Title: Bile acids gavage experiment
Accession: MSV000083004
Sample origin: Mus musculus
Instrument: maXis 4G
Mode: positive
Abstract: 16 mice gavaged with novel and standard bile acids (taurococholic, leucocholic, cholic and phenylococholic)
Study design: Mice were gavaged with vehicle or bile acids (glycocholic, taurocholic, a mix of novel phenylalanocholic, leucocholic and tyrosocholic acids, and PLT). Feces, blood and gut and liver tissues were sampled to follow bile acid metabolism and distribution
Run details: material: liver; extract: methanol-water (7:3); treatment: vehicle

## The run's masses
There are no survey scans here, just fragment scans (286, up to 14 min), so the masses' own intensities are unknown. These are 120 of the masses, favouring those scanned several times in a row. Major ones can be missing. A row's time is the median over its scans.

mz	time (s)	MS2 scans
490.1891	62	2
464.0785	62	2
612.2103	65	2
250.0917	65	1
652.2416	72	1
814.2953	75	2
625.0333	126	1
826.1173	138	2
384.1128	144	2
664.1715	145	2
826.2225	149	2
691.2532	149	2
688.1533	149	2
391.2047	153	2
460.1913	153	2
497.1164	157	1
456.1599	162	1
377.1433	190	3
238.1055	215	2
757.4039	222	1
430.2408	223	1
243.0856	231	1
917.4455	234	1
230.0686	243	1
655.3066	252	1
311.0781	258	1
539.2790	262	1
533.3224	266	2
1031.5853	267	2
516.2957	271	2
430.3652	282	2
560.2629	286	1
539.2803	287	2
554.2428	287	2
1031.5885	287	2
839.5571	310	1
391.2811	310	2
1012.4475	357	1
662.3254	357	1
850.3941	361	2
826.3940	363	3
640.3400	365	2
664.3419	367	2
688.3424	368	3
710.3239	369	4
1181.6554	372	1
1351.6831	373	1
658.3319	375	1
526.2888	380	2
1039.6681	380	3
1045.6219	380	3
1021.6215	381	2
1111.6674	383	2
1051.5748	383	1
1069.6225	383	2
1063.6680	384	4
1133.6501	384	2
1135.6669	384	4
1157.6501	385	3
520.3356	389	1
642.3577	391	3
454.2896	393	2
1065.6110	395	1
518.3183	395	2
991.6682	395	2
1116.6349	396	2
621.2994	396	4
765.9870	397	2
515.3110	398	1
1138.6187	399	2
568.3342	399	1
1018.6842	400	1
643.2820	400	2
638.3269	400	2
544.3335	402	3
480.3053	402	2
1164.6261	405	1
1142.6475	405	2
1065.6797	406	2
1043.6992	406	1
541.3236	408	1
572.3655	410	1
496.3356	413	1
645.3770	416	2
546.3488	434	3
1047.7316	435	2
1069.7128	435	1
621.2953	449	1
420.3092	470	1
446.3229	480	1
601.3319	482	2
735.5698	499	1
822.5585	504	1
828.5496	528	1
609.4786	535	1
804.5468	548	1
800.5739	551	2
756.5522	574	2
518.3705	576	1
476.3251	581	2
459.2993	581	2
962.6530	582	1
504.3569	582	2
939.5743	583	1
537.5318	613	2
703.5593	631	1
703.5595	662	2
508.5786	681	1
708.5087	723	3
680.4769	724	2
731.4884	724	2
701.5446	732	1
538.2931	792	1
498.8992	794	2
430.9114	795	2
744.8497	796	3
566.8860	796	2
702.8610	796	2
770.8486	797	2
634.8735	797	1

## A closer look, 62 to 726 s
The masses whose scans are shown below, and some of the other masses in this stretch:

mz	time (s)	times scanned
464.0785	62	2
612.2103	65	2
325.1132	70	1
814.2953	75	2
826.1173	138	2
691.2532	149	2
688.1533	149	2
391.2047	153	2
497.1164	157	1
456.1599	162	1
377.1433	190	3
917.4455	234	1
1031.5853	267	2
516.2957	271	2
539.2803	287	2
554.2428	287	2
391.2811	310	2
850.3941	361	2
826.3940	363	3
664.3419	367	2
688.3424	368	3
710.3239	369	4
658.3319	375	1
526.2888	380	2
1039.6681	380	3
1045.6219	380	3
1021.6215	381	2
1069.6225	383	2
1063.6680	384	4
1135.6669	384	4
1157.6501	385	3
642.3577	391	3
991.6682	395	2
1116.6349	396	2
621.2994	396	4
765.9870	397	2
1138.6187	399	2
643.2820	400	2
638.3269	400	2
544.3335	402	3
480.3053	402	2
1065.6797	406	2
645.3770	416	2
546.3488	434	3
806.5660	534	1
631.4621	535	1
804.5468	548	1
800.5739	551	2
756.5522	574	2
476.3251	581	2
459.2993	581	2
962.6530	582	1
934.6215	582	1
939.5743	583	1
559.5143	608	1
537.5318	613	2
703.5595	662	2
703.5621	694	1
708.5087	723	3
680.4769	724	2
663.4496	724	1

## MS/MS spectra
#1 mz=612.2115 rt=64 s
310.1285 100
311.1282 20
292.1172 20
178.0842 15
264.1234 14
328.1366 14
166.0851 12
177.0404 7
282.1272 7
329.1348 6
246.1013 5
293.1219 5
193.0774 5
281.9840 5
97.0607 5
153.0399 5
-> Candidate ion formulas, none certain: C28H35N3NaO11+, score 0.22. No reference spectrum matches.

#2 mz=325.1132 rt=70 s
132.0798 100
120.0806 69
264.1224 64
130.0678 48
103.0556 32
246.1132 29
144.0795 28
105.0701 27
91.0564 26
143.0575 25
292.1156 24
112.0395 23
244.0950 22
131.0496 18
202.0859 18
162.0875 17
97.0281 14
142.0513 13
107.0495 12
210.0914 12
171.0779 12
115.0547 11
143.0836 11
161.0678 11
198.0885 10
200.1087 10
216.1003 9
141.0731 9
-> Best ion formula, uncertain: C16H18N2NaO4+. This spectrum alone may not be enough to confirm it. Confidence 0.69.

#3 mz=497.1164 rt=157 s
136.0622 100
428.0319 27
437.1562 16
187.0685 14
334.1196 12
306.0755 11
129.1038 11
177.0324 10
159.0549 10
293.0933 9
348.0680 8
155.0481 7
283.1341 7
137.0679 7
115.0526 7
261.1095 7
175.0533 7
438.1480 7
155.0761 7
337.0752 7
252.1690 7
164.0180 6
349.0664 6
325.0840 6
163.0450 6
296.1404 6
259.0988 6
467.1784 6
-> Best ion formula, uncertain: C18H22N6O9P+. A better scan would help confirm this. Confidence 0.70.
Structure candidates for C18H21N6O9P [M+H]+, most likely first: 2-Amino-3-hydroxy-4-methylbenzoyl-AMP, Cc1ccc(C(=O)OP(=O)(O)OCC2OC(n3cnc4c(N)ncnc43)C(O)C2O)c(N)c1O, p=28% | Cc1ncc(COP(=O)(O)OC2C(CO)OC(n3cnc4c(N)ncnc43)C2O)c(C=O)c1O, p=5% | not listed, p=67%

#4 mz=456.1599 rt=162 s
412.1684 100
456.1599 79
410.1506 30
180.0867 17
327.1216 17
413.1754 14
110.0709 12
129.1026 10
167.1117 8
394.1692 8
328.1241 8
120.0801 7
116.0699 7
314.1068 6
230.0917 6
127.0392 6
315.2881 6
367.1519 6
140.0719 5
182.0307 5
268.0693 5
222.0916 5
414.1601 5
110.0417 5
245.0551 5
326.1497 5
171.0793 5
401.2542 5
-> Mass differences fit C5H7NO3 to 327.1216. Fragments: 180.0867 C6H14NO5+, 129.1026 C6H13N2O+, 110.0709 C5H8N3+. Best ion formula, uncertain: C20H22N7O6+.

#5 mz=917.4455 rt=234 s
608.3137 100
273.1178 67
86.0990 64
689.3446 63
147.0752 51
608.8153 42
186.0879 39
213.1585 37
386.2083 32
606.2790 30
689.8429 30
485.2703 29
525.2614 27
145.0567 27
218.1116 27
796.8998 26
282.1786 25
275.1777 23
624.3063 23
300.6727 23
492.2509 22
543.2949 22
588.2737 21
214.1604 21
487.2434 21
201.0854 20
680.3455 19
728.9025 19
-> No formula scored well. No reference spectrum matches.

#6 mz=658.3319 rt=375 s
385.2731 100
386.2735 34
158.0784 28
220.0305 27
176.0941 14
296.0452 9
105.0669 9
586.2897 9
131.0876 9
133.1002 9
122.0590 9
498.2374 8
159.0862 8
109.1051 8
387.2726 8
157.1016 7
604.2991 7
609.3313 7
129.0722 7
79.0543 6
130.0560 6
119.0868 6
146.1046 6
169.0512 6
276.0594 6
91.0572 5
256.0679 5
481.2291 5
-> Fragments with one fitting formula: 157.1016 C12H13+, 79.0543 C6H7+. No formula scored well. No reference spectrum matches.

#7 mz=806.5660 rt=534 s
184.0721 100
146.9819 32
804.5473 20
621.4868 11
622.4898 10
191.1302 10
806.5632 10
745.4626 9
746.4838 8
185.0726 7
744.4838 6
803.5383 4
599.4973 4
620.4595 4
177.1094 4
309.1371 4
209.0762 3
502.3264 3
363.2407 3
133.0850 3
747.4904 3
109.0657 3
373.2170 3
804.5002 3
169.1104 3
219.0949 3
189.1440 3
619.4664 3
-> C46H81NO8P+; most likely C46H80NO8P as [M+H]+. No structure assigned. Confidence 0.88. Likely class: Glycerophospholipids.

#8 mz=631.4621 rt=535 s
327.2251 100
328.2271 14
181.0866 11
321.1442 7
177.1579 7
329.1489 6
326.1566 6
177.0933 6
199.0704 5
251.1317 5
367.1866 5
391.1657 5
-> Best ion formula, uncertain: C40H64NaO4+. A better scan would help confirm this. Much of the strong signal is not assigned to this ion.

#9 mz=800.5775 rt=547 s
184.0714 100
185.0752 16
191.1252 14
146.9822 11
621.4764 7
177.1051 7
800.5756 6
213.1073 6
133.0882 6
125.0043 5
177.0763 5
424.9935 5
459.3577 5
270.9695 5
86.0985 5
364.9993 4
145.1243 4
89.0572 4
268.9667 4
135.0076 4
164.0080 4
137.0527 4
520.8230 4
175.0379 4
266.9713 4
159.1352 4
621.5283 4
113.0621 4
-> Best ion formula, uncertain: C44H83NO9P+. A better scan would help confirm this.

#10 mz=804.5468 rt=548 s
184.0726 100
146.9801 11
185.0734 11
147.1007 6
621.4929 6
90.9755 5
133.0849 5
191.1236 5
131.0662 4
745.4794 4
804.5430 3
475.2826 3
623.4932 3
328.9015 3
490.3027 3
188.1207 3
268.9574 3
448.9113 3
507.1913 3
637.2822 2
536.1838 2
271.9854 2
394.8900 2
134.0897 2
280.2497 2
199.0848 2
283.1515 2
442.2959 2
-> Fragment formulas: 184.0726 C5H15NO4P+, 147.1007 C7H15O3+. C46H79NO8P+; most likely C46H78NO8P as [M+H]+. No structure assigned. Confidence 0.76.

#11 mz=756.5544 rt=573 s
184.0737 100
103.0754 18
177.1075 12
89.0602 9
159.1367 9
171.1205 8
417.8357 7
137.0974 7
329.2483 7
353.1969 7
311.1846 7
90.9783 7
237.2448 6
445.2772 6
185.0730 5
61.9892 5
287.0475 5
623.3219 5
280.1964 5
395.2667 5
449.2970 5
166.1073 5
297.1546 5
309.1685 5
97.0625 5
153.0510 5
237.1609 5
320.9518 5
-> C42H79NO8P+; most likely C42H78NO8P as [M+H]+. No structure assigned. A better scan would help confirm this. Confidence 0.74.

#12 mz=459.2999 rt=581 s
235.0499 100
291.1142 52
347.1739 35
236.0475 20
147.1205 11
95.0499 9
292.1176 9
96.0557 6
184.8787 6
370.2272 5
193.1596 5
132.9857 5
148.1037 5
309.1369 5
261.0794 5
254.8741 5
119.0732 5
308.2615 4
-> Best ion formula, uncertain: C28H44O3P+. This ion alone may not settle the call.

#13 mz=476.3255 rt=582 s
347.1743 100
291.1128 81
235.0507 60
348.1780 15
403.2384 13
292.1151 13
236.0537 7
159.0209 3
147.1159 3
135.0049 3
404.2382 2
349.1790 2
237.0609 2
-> Assigned ions: 403.2384 C24H36O3P+, 291.1128 C16H20O3P+, 235.0507 C12H12O3P+. Best ion formula, uncertain: C28H47NO3P+. Confidence 0.81. Likely class: Benzene and substituted derivatives.

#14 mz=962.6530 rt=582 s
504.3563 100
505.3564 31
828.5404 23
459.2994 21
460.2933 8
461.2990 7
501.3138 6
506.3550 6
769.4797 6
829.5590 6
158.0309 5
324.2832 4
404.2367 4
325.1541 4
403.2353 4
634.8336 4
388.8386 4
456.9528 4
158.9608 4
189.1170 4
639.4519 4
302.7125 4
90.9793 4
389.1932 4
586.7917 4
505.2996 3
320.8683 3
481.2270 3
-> Best ion formula, uncertain: C58H94NO6P2+. This ion alone may not settle the call. Confidence 0.51.

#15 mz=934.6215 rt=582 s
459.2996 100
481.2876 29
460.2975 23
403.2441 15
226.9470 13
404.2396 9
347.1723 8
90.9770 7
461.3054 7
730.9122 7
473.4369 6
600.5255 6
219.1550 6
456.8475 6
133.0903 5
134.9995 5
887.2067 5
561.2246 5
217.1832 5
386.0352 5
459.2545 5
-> Tentatively bis(2,4-ditert-butylphenyl) hydrogen phosphite, CC(C)(C)c1ccc(OP(O)Oc2ccc(C(C)(C)C)cc2C(C)(C)C)c(C(C)(C)C)c1 (C28H43O3P, [2M+NH4]+). This ion alone may not settle the call. Confidence 0.50.

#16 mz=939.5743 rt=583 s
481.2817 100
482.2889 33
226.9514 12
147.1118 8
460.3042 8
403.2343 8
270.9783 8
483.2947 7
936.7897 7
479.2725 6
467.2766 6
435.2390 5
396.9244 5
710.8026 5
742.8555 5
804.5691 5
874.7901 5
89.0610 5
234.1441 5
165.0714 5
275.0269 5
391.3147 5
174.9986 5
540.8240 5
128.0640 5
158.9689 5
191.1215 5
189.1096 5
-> Elutes with scan 15, and the two masses fit one molecule, C28H43O3P, as [2M+NH4]+ there and [2M+Na]+ here. Tentatively bis(2,4-ditert-butylphenyl) hydrogen phosphite, CC(C)(C)c1ccc(OP(O)Oc2ccc(C(C)(C)C)cc2C(C)(C)C)c(C(C)(C)C)c1 (C28H43O3P, [2M+Na]+). This ion alone may not settle the call. Confidence 0.53.

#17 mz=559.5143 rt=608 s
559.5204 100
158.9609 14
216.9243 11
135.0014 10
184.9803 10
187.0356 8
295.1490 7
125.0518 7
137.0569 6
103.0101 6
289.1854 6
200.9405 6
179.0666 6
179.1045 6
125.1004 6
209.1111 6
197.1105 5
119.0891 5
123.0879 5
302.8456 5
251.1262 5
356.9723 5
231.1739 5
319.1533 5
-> Best ion formula, uncertain: C34H68N2NaO2+. This ion alone may not settle the call.

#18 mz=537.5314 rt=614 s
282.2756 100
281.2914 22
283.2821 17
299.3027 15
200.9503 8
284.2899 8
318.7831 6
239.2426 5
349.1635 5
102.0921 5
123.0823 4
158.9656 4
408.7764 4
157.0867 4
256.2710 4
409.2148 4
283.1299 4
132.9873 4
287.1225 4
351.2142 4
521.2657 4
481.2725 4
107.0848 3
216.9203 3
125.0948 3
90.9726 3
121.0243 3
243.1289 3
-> Ion formula C34H69N2O2+; adduct and structure open. A better scan would help confirm this. Much of the strong signal is not assigned to this ion.

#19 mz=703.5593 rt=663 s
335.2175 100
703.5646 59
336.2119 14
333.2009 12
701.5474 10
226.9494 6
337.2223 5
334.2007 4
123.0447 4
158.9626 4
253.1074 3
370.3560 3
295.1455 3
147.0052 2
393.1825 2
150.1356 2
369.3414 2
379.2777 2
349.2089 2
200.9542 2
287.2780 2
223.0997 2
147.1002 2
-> A weak lead: CE 18:2;O2, C45H76O4, [M+Na]+. A better scan would help confirm this. Confidence 0.52.

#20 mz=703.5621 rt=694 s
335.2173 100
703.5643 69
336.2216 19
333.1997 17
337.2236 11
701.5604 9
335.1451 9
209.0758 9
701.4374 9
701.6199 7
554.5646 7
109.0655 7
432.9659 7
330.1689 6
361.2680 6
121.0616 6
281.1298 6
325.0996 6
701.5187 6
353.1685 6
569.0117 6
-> Best ion formula, uncertain: C45H76NaO4+. A better scan would help confirm this. Confidence 0.58.

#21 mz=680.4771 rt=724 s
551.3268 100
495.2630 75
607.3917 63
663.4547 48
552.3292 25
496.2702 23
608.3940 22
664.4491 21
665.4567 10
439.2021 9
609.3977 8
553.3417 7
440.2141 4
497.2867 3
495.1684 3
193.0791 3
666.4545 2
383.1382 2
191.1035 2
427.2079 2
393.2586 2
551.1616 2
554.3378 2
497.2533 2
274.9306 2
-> Mass differences fit NH3 to 663.4547. Fragments: 664.4491 C41H63NO4P+, 663.4547 C42H64O4P+, 607.3917 C38H56O4P+, 551.3268 C34H48O4P+, 495.2630 C30H40O4P+, 439.2021 C26H32O4P+. Best ion formula, uncertain: C42H67NO4P+. Confidence 0.86.

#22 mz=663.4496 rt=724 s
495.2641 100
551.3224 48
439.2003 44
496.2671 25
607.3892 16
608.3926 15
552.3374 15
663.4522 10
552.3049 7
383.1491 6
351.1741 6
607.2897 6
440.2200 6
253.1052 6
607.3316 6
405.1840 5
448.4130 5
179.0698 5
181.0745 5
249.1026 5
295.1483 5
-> Mass differences fit C4H8 to 607.3892. Fragment formulas: 607.3892 C38H56O4P+, 495.2641 C30H40O4P+. [M+H]+ of C42H63O4P, probably Tris(2,4-di-tert-butylphenyl)phosphate, CC(C)(C)c1ccc(OP(=O)(Oc2ccc(C(C)(C)C)cc2C(C)(C)C)Oc2ccc(C(C)(C)C)cc2C(C)(C)C)c(C(C)(C)C)c1.

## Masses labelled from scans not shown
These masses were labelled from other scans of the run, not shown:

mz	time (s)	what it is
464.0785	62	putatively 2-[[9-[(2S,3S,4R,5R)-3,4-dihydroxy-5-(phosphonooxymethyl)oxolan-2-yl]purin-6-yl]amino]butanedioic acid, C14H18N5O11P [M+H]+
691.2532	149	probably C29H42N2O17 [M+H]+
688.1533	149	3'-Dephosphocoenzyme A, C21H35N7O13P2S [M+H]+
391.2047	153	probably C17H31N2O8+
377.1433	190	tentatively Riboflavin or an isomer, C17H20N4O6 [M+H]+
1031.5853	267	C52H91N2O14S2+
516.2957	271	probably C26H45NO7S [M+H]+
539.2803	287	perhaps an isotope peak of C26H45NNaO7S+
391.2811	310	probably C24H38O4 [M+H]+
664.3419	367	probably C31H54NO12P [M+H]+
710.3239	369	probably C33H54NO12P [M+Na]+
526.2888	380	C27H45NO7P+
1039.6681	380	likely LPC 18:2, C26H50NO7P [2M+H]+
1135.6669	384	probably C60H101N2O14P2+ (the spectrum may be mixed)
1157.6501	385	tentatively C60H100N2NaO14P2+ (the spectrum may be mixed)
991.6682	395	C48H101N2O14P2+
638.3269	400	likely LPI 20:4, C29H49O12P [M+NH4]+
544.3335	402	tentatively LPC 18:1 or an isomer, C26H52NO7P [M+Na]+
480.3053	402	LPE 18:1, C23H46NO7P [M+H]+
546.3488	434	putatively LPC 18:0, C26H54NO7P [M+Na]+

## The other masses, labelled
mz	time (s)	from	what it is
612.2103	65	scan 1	unknown
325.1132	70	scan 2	tentatively C16H18N2NaO4+
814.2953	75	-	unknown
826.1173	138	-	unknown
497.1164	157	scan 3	tentatively C18H22N6O9P+
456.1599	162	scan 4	tentatively C20H22N7O6+
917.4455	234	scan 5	unknown
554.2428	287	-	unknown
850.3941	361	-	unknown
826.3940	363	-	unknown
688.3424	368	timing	probably [M+H]+ of the molecule that gives 710.3239 (C33H54NO12P)
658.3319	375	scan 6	unknown
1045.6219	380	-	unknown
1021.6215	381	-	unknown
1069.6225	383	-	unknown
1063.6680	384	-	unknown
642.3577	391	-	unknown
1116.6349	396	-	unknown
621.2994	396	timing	probably [M+H]+ of the molecule that gives 638.3269 (likely LPI 20:4)
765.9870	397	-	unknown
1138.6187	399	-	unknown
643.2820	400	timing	probably [M+Na]+ of the molecule that gives 638.3269 (likely LPI 20:4)
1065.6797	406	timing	probably [2M+Na]+ of the molecule that gives 544.3335 (tentatively LPC 18:1 or an isomer)
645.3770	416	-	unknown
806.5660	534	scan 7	probably C46H80NO8P [M+H]+
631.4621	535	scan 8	tentatively C40H64NaO4+ (the spectrum may be mixed)
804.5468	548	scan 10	probably C46H78NO8P [M+H]+
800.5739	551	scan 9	tentatively C44H83NO9P+
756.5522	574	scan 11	probably C42H78NO8P [M+H]+
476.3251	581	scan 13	tentatively C28H47NO3P+
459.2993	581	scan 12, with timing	probably [M+H]+ of the molecule that gives 934.6215 (C28H43O3P), usually a lab contaminant
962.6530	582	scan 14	tentatively C58H94NO6P2+
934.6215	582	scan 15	tentatively bis(2,4-ditert-butylphenyl) hydrogen phosphite, C28H43O3P [2M+NH4]+, usually a lab contaminant
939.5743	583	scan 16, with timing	probably [2M+Na]+ of the molecule that gives 934.6215 (C28H43O3P), usually a lab contaminant
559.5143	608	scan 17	tentatively C34H68N2NaO2+
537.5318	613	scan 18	probably C34H69N2O2+ (the spectrum may be mixed)
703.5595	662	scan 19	tentatively CE 18:2;O2, C45H76O4 [M+Na]+
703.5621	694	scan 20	tentatively C45H76NaO4+
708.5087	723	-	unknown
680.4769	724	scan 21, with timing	probably [M+NH4]+ of the molecule that gives 663.4496 (likely Tris(2,4-di-tert-butylphenyl)phosphate), usually a lab contaminant
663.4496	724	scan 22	likely Tris(2,4-di-tert-butylphenyl)phosphate, C42H63O4P [M+H]+, usually a lab contaminant

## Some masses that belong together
- At 369 s, 2 masses probably come from one molecule, C33H54NO12P: 710.3239 [M+Na]+ and 688.3424 [M+H]+.
- At 400 s, 3 masses probably come from one molecule, likely LPI 20:4 (C29H49O12P): 638.3269 [M+NH4]+, 621.2994 [M+H]+ and 643.2820 [M+Na]+.
- At 402 s, 2 masses probably come from one molecule, tentatively LPC 18:1 or an isomer (C26H52NO7P): 544.3335 [M+Na]+ and 1065.6797 [2M+Na]+.
- At 582 s, 3 masses probably come from one molecule, tentatively bis(2,4-ditert-butylphenyl) hydrogen phosphite (C28H43O3P), usually a lab contaminant: 934.6215 [2M+NH4]+, 459.2993 [M+H]+ and 939.5743 [2M+Na]+.
- At 724 s, 2 masses probably come from one molecule, likely Tris(2,4-di-tert-butylphenyl)phosphate (C42H63O4P), usually a lab contaminant: 663.4496 [M+H]+ and 680.4769 [M+NH4]+.